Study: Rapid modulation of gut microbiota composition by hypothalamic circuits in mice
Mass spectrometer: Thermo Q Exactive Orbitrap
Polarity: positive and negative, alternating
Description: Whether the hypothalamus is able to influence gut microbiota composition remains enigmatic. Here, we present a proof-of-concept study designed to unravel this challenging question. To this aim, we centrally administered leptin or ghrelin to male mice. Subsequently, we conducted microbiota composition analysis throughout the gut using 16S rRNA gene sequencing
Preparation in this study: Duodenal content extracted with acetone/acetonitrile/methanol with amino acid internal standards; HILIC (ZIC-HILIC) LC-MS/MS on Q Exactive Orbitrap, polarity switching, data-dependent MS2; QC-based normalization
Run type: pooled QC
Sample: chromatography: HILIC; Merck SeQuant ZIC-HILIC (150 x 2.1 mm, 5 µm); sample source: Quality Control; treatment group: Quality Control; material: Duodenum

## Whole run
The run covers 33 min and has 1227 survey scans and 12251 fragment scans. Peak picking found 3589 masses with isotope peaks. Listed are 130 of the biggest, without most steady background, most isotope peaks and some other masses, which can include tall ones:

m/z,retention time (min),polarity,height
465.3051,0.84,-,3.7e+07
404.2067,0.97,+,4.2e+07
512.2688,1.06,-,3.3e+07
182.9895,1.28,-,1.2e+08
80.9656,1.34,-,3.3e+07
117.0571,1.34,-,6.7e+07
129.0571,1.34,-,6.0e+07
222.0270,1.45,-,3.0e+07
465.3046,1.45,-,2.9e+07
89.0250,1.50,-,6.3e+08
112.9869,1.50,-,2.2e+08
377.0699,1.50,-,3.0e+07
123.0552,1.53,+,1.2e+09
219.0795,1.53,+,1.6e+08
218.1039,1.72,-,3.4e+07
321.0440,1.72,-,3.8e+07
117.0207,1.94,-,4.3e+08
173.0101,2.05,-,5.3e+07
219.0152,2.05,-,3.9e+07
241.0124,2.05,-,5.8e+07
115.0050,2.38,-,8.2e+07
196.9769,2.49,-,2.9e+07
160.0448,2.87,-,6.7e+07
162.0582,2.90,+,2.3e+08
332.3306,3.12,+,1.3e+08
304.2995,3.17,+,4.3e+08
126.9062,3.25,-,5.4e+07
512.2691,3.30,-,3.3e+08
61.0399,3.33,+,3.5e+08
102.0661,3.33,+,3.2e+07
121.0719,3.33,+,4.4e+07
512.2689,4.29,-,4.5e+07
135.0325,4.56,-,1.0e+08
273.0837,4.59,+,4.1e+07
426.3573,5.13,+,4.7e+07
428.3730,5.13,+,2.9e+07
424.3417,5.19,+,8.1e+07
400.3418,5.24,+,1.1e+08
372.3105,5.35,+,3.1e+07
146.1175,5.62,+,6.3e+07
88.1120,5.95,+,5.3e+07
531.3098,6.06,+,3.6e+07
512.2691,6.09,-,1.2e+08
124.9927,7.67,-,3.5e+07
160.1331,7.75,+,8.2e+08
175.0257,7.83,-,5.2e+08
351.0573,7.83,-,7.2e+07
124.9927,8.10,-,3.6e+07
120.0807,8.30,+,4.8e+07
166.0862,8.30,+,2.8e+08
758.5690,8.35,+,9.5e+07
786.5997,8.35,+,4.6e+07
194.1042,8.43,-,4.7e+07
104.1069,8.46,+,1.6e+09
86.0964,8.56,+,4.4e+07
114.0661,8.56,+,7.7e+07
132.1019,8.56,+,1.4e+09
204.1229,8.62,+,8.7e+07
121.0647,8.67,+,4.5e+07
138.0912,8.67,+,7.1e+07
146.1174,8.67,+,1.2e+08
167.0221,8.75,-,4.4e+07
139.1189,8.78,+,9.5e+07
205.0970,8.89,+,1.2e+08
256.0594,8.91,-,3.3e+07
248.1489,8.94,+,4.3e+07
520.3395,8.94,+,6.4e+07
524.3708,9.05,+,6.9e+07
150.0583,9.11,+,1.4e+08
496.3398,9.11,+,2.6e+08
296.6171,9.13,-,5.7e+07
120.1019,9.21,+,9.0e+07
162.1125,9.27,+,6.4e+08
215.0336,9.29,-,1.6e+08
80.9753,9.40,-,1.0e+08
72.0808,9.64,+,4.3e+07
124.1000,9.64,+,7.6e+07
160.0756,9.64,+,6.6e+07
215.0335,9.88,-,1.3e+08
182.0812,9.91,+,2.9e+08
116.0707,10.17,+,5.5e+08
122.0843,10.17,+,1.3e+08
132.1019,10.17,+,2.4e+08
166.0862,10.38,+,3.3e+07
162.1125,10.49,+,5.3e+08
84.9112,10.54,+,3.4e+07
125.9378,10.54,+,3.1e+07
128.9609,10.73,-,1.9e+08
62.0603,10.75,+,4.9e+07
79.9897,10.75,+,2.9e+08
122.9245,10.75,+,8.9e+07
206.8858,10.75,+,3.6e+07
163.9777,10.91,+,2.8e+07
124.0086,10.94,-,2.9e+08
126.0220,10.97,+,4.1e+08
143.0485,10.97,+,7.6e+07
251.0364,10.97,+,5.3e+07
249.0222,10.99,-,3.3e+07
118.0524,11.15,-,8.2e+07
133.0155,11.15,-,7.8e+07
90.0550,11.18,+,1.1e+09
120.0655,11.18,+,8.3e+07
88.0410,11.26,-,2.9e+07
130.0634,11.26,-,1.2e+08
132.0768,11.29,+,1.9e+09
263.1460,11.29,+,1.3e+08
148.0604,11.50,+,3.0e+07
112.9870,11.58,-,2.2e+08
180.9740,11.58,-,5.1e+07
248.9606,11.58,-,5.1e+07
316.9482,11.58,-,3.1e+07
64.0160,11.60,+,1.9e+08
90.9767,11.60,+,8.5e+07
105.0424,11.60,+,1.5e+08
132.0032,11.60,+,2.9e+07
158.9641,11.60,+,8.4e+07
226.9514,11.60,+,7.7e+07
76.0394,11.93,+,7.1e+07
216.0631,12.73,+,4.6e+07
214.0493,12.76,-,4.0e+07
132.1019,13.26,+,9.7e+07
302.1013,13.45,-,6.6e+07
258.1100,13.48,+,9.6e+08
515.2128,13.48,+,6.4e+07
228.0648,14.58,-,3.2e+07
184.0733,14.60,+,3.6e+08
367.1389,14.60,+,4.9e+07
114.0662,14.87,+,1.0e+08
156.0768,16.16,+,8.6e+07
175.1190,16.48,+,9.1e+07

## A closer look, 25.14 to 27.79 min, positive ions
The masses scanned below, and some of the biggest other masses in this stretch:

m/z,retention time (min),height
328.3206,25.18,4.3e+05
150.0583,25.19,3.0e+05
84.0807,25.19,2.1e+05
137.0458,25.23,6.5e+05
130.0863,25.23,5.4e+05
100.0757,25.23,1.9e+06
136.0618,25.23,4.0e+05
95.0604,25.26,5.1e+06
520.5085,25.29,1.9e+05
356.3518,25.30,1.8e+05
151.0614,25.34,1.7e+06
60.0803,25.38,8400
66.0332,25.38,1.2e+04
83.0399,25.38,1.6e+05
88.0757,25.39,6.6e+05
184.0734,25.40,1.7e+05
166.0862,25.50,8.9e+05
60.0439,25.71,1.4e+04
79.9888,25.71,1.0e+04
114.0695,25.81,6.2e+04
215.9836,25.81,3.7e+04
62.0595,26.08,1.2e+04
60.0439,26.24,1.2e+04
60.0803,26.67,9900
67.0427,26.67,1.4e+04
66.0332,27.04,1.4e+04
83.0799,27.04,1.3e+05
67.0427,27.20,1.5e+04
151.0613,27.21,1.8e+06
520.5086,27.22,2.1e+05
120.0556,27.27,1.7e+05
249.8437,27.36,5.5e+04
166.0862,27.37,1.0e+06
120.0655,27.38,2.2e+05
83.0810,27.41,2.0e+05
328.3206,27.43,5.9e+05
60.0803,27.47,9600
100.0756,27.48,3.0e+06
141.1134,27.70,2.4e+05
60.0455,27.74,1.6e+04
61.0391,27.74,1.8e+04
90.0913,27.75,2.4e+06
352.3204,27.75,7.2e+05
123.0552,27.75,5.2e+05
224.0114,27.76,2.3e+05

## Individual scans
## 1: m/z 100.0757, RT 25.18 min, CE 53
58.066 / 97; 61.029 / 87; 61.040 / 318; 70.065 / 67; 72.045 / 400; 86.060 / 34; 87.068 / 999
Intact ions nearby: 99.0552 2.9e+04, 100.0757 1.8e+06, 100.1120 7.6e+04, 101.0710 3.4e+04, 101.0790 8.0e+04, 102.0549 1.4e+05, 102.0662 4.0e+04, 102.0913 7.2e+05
Ion formula C5H10NO+; adduct and structure open.
Peaks:
  58.066: C3H8N+ (loss of C2H2O)
  70.065: C4H8N+ (loss of CH2O)
  72.045: C3H6NO+ (loss of C2H4)

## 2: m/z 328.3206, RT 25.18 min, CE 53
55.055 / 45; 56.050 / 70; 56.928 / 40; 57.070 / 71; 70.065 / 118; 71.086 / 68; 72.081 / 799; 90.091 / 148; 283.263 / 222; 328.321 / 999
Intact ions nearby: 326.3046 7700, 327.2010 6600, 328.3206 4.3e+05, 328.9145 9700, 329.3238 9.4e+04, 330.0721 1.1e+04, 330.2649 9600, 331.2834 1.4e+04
C20H42NO2+; most likely C20H41NO2 as [M+H]+. No structure assigned. Class: Fatty Acyls.
Peaks:
  55.055: C4H7+
  56.050: C3H6N+
  57.070: C4H9+
  70.065: C4H8N+
  71.086: C5H11+
  72.081: C4H10N+
  90.091: C4H12NO+
  283.263: C18H35O2+ (loss of C2H7N)
  328.321: C20H42NO2+ (precursor)
Structure candidates for C20H41NO2 [M+H]+, most likely first:
  2-(dimethylamino)ethyl hexadecanoate, CCCCCCCCCCCCCCCC(=O)OCCN(C)C, p=16%
  1-(dimethylamino)ethyl hexadecanoate, CCCCCCCCCCCCCCCC(=O)OC(C)N(C)C, p=9%
  none of these, p=75%

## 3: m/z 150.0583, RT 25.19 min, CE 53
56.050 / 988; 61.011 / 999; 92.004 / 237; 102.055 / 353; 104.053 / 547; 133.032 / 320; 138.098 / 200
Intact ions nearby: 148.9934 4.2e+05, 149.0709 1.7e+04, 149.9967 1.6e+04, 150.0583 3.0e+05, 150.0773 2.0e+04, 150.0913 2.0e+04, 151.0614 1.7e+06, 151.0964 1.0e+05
Methionine, C5H11NO2S, [M+H]+, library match (level 2). SMILES CSCCC(N)C(=O)O.
Peaks:
  56.050: C3H6N+ (loss of C2H6O2S)
  61.011: C2H5S+ (loss of C3H7NO2)
  102.055: C4H8NO2+ (loss of CH4S)
  104.053: C4H10NS+ (loss of CH2O2)
  133.032: C5H9O2S+ (loss of NH3)

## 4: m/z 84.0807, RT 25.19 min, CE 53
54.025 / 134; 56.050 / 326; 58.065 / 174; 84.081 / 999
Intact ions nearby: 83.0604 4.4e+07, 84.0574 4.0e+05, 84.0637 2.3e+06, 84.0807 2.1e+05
Ion formula C5H10N+; adduct and structure open. Possibly formed in the source.
Peaks:
  56.050: C3H6N+ (loss of C2H4)
  58.065: C3H8N+ (loss of C2H2)
  84.081: C5H10N+ (precursor)

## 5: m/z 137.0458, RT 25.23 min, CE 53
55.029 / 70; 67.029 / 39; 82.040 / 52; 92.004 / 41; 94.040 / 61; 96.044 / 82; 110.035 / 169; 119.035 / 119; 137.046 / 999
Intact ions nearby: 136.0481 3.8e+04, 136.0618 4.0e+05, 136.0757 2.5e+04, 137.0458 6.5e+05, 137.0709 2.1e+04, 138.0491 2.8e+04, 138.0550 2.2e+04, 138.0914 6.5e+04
[M+H]+, C5H4N4O, O=c1[nH]cnc2[nH]cnc12, Hypoxanthine [level 2] Stereochemistry is not determined. (Imidazopyrimidines).
Peaks:
  55.029: C2H3N2+ (loss of C3H2N2O)
  67.029: C3H3N2+ (loss of C2H2N2O)
  82.040: C3H4N3+ (loss of C2HNO)
  94.040: C4H4N3+ (loss of HNCO)
  110.035: C4H4N3O+ (loss of HCN)
  119.035: C5H3N4+ (loss of H2O)
  137.046: C5H5N4O+ (precursor)

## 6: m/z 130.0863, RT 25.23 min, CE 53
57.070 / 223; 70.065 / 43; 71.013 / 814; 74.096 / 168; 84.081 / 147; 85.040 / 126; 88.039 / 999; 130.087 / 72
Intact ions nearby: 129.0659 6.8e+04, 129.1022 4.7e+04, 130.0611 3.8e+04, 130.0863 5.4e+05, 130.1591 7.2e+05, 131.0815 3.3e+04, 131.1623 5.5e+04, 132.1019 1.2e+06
C6H12NO2+; most likely C6H11NO2 as [M+H]+. No structure assigned.
Peaks:
  57.070: C4H9+ (loss of C2H3NO2)
  70.065: C4H8N+ (loss of C2H4O2)
  71.013: C3H3O2+ (loss of C3H9N)
  74.096: C4H12N+ (loss of C2O2)
  84.081: C5H10N+ (loss of CH2O2)
  88.039: C3H6NO2+ (loss of C3H6)
  130.087: C6H12NO2+ (precursor)
Structure candidates for C6H11NO2 [M+H]+, most likely first:
  CC(C)NC(=O)C=CO (in silico), p=9%
  3-propoxyprop-2-enamide, CCCOC=CC(N)=O, p=3%
  3-hydroxy-N-propylprop-2-enamide, CCCNC(=O)C=CO, p=3%
  none of these, p=85%

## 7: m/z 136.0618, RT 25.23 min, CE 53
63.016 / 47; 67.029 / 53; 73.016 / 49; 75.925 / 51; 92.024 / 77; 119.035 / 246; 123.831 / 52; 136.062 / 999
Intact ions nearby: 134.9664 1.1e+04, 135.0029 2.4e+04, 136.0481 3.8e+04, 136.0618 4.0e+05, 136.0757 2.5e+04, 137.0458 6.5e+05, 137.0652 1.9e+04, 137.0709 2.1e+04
Ion formula C5H6N5+; adduct and structure open.
Peaks:
  67.029: C3H3N2+ (loss of C2H3N3)
  92.024: C4H2N3+ (loss of CH4N2)
  119.035: C5H3N4+ (loss of NH3)
  136.062: C5H6N5+ (precursor)

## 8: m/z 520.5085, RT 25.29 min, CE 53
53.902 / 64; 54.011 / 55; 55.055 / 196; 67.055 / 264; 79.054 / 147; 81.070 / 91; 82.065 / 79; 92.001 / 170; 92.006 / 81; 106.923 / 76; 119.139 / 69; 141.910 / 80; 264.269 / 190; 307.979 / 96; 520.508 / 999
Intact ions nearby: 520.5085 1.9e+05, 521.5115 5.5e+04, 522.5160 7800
Lipid: Cer 18:1;O2/16:0 (C34H67NO3, [M+H-H2O]+).
Peaks:
  55.055: C4H7+
  67.055: C5H7+
  79.054: C6H7+
  81.070: C6H9+
  82.065: C5H8N+
  264.269: C18H34N+
  520.508: C34H66NO2+ (precursor)

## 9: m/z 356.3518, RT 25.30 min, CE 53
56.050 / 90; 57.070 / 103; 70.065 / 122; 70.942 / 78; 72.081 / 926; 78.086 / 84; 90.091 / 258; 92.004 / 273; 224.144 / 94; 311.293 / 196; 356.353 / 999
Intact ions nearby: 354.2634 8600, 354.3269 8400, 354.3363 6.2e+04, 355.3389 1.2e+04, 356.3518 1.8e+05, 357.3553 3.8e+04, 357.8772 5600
C22H46NO2+; most likely C22H45NO2 as [M+H]+. No structure assigned. Class: Fatty Acyls.
Peaks:
  56.050: C3H6N+
  57.070: C4H9+
  70.065: C4H8N+
  72.081: C4H10N+
  90.091: C4H12NO+
  356.353: C22H46NO2+ (precursor)
Structure candidates for C22H45NO2 [M+H]+, most likely first:
  2-(dimethylamino)ethyl octadecanoate, CCCCCCCCCCCCCCCCCC(=O)OCCN(C)C, p=28%
  1-(dimethylamino)ethyl octadecanoate, CCCCCCCCCCCCCCCCCC(=O)OC(C)N(C)C, p=4%
  none of these, p=68%

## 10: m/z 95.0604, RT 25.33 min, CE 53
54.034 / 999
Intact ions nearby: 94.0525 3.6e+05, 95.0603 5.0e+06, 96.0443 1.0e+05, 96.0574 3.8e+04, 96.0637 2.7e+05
Ion formula C5H7N2+; adduct and structure open.
Peaks:
  54.034: C3H4N+ (loss of C2H3N)

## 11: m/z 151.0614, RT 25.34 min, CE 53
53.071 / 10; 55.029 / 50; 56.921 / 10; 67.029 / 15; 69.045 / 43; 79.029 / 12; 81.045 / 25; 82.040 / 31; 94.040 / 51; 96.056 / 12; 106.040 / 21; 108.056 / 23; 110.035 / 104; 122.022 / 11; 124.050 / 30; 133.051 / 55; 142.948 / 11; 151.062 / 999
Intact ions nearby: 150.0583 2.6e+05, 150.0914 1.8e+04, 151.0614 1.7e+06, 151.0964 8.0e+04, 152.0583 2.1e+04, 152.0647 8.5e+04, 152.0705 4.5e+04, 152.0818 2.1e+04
Ion formula C6H7N4O+; adduct and structure open. Class: Imidazopyrimidines.
Peaks:
  55.029: C2H3N2+ (loss of C4H4N2O)
  67.029: C3H3N2+ (loss of C3H4N2O)
  69.045: C3H5N2+ (loss of C3H2N2O)
  79.029: C4H3N2+ (loss of C2H4N2O)
  81.045: C4H5N2+ (loss of C2H2N2O)
  82.040: C3H4N3+ (loss of C3H3NO)
  94.040: C4H4N3+ (loss of C2H3NO)
  96.056: C4H6N3+ (loss of C2HNO)
  106.040: C5H4N3+ (loss of CH3NO)
  108.056: C5H6N3+ (loss of HNCO)
  110.035: C4H4N3O+ (loss of C2H3N)
  122.022: C4H2N4O+•
  124.050: C5H6N3O+ (loss of HCN)
  133.051: C6H5N4+ (loss of H2O)
  151.062: C6H7N4O+ (precursor)

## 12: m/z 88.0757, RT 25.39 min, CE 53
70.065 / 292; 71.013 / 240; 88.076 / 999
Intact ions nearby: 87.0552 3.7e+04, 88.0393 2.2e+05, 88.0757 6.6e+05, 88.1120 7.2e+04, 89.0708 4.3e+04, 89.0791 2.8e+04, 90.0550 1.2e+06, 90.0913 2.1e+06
C4H10NO+; most likely C4H9NO as [M+H]+. No structure assigned.
Peaks:
  70.065: C4H8N+ (loss of H2O)
  88.076: C4H10NO+ (precursor)
Structure candidates for C4H9NO [M+H]+, most likely first:
  2-(1-Aziridinyl)ethanol, OCCN1CC1, p=15%
  pyrrolidin-3-ol, OC1CCNC1, p=6%
  Morpholine, C1COCCN1, p=6%
  3-aminobutan-2-one, CC(=O)C(C)N, p=4%
  none of these, p=69%

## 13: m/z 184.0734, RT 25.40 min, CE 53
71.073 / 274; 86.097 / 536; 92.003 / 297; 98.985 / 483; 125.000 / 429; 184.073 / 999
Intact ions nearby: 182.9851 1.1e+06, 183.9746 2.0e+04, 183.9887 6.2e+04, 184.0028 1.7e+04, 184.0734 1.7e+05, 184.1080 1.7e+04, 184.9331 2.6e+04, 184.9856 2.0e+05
Ion formula C5H15NO4P+; adduct and structure open. Class: Organic phosphoric acids and derivatives.
Peaks:
  86.097: C5H12N+ (loss of H3PO4)
  98.985: H4O4P+ (loss of C5H11N)
  125.000: C2H6O4P+ (loss of C3H9N)
  184.073: C5H15NO4P+ (precursor)

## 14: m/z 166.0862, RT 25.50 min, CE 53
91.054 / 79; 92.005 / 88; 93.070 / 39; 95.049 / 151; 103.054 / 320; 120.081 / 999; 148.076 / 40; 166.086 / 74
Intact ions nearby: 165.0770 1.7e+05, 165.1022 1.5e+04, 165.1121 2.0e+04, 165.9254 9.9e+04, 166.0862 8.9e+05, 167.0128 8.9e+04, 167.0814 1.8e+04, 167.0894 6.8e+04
Neutral formula C9H11NO2 ([M+H]+); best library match Phenylalanine, SMILES NC(Cc1ccccc1)C(=O)O.
Peaks:
  91.054: C7H7+ benzyl/tropylium
  93.070: C7H9+ (loss of C2H3NO2)
  95.049: C6H7O+ (loss of C3H5NO)
  103.054: C8H7+ (loss of CH5NO2)
  120.081: C8H10N+ phenylalanine immonium
  166.086: C9H12NO2+ (precursor)

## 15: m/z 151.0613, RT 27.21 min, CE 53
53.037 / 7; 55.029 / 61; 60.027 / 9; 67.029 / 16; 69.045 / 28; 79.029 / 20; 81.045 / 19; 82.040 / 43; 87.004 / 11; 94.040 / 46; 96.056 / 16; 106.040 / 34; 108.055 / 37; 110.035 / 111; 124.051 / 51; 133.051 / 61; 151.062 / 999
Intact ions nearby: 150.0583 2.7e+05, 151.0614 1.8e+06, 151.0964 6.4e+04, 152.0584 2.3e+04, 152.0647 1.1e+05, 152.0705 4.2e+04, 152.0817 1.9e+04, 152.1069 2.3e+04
Ion formula C6H7N4O+; adduct and structure open. Class: Imidazopyrimidines.
Peaks:
  55.029: C2H3N2+ (loss of C4H4N2O)
  67.029: C3H3N2+ (loss of C3H4N2O)
  69.045: C3H5N2+ (loss of C3H2N2O)
  79.029: C4H3N2+ (loss of C2H4N2O)
  81.045: C4H5N2+ (loss of C2H2N2O)
  82.040: C3H4N3+ (loss of C3H3NO)
  94.040: C4H4N3+ (loss of C2H3NO)
  96.056: C4H6N3+ (loss of C2HNO)
  106.040: C5H4N3+ (loss of CH3NO)
  108.055: C5H6N3+ (loss of HNCO)
  110.035: C4H4N3O+ (loss of C2H3N)
  124.051: C5H6N3O+ (loss of HCN)
  133.051: C6H5N4+ (loss of H2O)
  151.062: C6H7N4O+ (precursor)

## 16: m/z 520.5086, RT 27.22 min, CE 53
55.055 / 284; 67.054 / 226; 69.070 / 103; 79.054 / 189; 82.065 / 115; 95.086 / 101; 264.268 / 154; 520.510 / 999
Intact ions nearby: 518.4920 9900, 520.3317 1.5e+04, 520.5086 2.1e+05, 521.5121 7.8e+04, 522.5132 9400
[M+H-H2O]+ of Cer 18:1;O2/16:0, C34H67NO3 (rule-based lipid annotation).
Peaks:
  55.055: C4H7+
  67.054: C5H7+
  69.070: C5H9+
  79.054: C6H7+
  82.065: C5H8N+
  95.086: C7H11+
  264.268: C18H34N+
  520.510: C34H66NO2+ (precursor)

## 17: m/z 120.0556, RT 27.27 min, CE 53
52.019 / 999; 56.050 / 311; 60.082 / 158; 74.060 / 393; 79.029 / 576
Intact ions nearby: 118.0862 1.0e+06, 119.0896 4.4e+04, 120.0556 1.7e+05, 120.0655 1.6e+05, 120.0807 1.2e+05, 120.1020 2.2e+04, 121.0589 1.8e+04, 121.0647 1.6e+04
Ion formula C6H6N3+; adduct and structure open.
Peaks:
  52.019: C3H2N+ (loss of C3H4N2)
  79.029: C4H3N2+ (loss of C2H3N)

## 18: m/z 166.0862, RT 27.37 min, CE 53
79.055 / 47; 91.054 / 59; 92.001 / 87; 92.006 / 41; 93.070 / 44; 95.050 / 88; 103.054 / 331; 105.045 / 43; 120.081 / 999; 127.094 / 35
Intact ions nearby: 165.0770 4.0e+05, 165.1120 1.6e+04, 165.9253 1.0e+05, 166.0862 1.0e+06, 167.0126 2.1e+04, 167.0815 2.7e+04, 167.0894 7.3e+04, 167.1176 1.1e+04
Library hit: Phenylalanine; C9H11NO2; [M+H]+; NC(Cc1ccccc1)C(=O)O.
Peaks:
  79.055: C6H7+ (loss of C3H5NO2)
  91.054: C7H7+ benzyl/tropylium
  93.070: C7H9+ (loss of C2H3NO2)
  95.050: C6H7O+ (loss of C3H5NO)
  103.054: C8H7+ (loss of CH5NO2)
  120.081: C8H10N+ phenylalanine immonium

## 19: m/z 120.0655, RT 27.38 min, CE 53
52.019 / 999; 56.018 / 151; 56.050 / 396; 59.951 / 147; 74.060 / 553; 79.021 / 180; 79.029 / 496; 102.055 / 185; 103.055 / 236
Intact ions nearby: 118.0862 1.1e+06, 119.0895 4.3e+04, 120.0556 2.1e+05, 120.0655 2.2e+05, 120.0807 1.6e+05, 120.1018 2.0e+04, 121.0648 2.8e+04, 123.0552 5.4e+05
Tentatively threonine, CC(O)C(N)C(=O)O or a related isomer (C4H9NO3, [M+H]+). The spectrum may be mixed.
Peaks:
  52.019: C3H2N+
  56.050: C3H6N+ (loss of CH2O2 + H2O)
  74.060: C3H8NO+ (loss of CH2O2)
  102.055: C4H8NO2+ (loss of H2O)
Structure candidates for C4H9NO3 [M+H]+, most likely first:
  threonine, CC(O)C(N)C(=O)O, p=30%
  O=C(O)CNCCO, p=10%
  Homoserine, NC(CCO)C(=O)O, p=7%
  none of these, p=53%

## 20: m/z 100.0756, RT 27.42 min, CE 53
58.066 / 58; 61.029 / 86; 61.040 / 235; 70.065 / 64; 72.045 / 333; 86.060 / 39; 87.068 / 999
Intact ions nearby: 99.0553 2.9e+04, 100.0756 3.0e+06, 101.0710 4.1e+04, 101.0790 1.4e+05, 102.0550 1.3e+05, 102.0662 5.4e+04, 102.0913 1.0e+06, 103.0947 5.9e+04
Ion formula C5H10NO+; adduct and structure open.
Peaks:
  58.066: C3H8N+ (loss of C2H2O)
  70.065: C4H8N+ (loss of CH2O)
  72.045: C3H6NO+ (loss of C2H4)

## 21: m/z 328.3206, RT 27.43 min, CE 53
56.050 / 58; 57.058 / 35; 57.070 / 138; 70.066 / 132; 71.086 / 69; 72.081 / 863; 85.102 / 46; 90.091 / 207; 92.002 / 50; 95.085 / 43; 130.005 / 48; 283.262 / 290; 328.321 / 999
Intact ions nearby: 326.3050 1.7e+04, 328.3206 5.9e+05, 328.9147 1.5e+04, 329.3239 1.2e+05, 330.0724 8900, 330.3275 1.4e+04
C20H42NO2+; most likely C20H41NO2 as [M+H]+. No structure assigned. Class: Fatty Acyls.
Peaks:
  56.050: C3H6N+
  57.070: C4H9+
  70.066: C4H8N+
  71.086: C5H11+
  72.081: C4H10N+
  85.102: C6H13+
  90.091: C4H12NO+
  95.085: C7H11+
  328.321: C20H42NO2+ (precursor)
Structure candidates for C20H41NO2 [M+H]+, most likely first:
  2-(dimethylamino)ethyl hexadecanoate, CCCCCCCCCCCCCCCC(=O)OCCN(C)C, p=16%
  1-(dimethylamino)ethyl hexadecanoate, CCCCCCCCCCCCCCCC(=O)OC(C)N(C)C, p=9%
  none of these, p=75%

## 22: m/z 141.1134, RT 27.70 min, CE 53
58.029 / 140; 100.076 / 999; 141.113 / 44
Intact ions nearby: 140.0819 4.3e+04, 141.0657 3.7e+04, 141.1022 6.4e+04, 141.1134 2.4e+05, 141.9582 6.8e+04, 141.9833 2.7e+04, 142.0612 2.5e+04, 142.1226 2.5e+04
Ion formula C6H13N4+; adduct and structure open.

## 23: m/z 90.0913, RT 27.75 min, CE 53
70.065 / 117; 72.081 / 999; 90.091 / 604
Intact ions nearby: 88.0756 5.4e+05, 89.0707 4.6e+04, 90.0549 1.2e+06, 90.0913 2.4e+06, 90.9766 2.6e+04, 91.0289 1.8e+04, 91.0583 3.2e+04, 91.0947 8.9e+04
Likely Dimethylethanolamine, CN(C)CCO (C4H11NO, [M+H]+). Class: Organonitrogen compounds.
Peaks:
  72.081: C4H10N+ (loss of H2O)
  90.091: C4H12NO+ (precursor)
Structure candidates for C4H11NO [M+H]+, most likely first:
  Dimethylethanolamine, CN(C)CCO, p=77%
  none of these, p=23%

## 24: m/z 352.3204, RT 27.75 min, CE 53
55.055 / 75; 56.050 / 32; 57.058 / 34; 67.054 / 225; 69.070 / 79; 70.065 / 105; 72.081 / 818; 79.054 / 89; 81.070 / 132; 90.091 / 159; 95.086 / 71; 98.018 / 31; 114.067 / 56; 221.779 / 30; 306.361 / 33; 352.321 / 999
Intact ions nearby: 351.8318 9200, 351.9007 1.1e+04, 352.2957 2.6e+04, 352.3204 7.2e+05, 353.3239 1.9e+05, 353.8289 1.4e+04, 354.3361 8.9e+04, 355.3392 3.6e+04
Tentatively 2-(dimethylamino)ethyl (9Z,12Z)-octadeca-9,12-dienoate, CCCCCC=CCC=CCCCCCCCC(=O)OCCN(C)C or a related isomer (C22H41NO2, [M+H]+). Class: Fatty Acyls.
Peaks:
  55.055: C4H7+
  67.054: C5H7+
  69.070: C5H9+
  70.065: C4H8N+
  72.081: C4H10N+
  79.054: C6H7+
  81.070: C6H9+
  90.091: C4H12NO+
  95.086: C7H11+
  352.321: C22H42NO2+ (precursor)

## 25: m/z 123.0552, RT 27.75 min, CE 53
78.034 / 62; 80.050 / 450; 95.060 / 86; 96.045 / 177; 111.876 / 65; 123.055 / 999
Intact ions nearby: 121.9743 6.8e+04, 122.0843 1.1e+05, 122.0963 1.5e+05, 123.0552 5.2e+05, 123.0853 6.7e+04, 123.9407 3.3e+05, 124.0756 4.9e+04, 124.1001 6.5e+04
Tentatively Nicotinamide, NC(=O)c1cccnc1 (C6H6N2O, [M+H]+). Class: Pyridines and derivatives.
Peaks:
  78.034: C5H4N+ (loss of CH3NO)
  80.050: C5H6N+ (loss of HNCO)
  95.060: C5H7N2+ (loss of CO)
  96.045: C5H6NO+ (loss of HCN)
  123.055: C6H7N2O+ (precursor)
Structure candidates for C6H6N2O [M+H]+, most likely first:
  Nicotinamide, NC(=O)c1cccnc1, p=70%
  Isonicotinamide, NC(=O)c1ccncc1, p=4%
  none of these, p=26%

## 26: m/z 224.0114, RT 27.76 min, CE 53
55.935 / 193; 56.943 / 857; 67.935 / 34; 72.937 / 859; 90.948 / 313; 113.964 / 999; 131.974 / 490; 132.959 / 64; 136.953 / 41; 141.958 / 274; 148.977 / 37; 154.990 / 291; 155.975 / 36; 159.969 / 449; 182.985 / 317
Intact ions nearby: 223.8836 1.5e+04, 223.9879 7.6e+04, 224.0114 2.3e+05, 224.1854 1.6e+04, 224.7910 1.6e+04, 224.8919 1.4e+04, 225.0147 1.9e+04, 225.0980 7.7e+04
Likely inorganic or metal-containing ion.

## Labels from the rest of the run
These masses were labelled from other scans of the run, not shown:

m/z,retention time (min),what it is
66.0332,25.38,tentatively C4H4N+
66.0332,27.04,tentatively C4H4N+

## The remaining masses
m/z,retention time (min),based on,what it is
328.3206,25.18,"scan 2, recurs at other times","probably C20H41NO2 [M+H]+ (perhaps background, or a peak's tail)"
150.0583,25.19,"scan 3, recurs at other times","putatively Methionine, C5H11NO2S [M+H]+ (perhaps background, or a peak's tail)"
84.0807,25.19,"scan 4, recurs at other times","C5H10N+ (perhaps background, or a peak's tail)"
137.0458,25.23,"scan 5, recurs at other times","putatively Hypoxanthine, C5H4N4O [M+H]+ (perhaps background, or a peak's tail)"
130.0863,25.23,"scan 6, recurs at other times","probably C6H11NO2 [M+H]+ (perhaps background, or a peak's tail)"
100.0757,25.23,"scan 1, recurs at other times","C5H10NO+ (perhaps background, or a peak's tail)"
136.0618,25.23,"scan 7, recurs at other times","C5H6N5+ (perhaps background, or a peak's tail)"
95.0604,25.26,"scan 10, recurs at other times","C5H7N2+ (perhaps background, or a peak's tail)"
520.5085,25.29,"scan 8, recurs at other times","Cer 18:1;O2/16:0, C34H67NO3 [M+H-H2O]+ (perhaps background, or a peak's tail)"
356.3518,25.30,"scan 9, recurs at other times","probably C22H45NO2 [M+H]+ (perhaps background, or a peak's tail)"
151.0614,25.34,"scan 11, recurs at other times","C6H7N4O+ (perhaps background, or a peak's tail)"
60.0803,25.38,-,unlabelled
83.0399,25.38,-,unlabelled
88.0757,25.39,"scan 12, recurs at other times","probably C4H9NO [M+H]+ (perhaps background, or a peak's tail)"
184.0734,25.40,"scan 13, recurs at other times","C5H15NO4P+ (perhaps background, or a peak's tail)"
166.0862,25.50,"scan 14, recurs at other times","putatively Phenylalanine, C9H11NO2 [M+H]+ (perhaps background, or a peak's tail)"
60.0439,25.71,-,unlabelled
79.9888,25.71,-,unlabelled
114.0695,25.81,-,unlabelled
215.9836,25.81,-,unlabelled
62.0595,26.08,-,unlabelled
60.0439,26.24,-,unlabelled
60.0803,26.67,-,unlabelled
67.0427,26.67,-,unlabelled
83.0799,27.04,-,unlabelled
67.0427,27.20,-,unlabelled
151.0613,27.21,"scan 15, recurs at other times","C6H7N4O+ (perhaps background, or a peak's tail)"
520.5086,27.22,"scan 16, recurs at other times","Cer 18:1;O2/16:0, C34H67NO3 [M+H-H2O]+ (perhaps background, or a peak's tail)"
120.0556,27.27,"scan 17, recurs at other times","C6H6N3+ (perhaps background, or a peak's tail)"
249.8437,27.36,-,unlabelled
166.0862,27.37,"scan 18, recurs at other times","putatively Phenylalanine, C9H11NO2 [M+H]+ (perhaps background, or a peak's tail)"
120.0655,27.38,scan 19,"tentatively threonine or an isomer, C4H9NO3 [M+H]+ (the spectrum may be mixed)"
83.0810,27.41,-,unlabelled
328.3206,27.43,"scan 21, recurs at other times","probably C20H41NO2 [M+H]+ (perhaps background, or a peak's tail)"
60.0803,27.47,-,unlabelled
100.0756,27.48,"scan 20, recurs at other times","C5H10NO+ (perhaps background, or a peak's tail)"
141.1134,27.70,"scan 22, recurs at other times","probably C6H13N4+ (perhaps background, or a peak's tail)"
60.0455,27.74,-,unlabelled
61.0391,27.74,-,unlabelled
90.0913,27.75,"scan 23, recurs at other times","likely Dimethylethanolamine, C4H11NO [M+H]+ (perhaps background, or a peak's tail)"
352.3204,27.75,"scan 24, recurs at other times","tentatively 2-(dimethylamino)ethyl (9Z,12Z)-octadeca-9,12-dienoate or an isomer, C22H41NO2 [M+H]+ (perhaps background, or a peak's tail)"
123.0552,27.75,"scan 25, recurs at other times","tentatively Nicotinamide, C6H6N2O [M+H]+ (perhaps background, or a peak's tail)"
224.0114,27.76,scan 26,probably an inorganic or metal-containing ion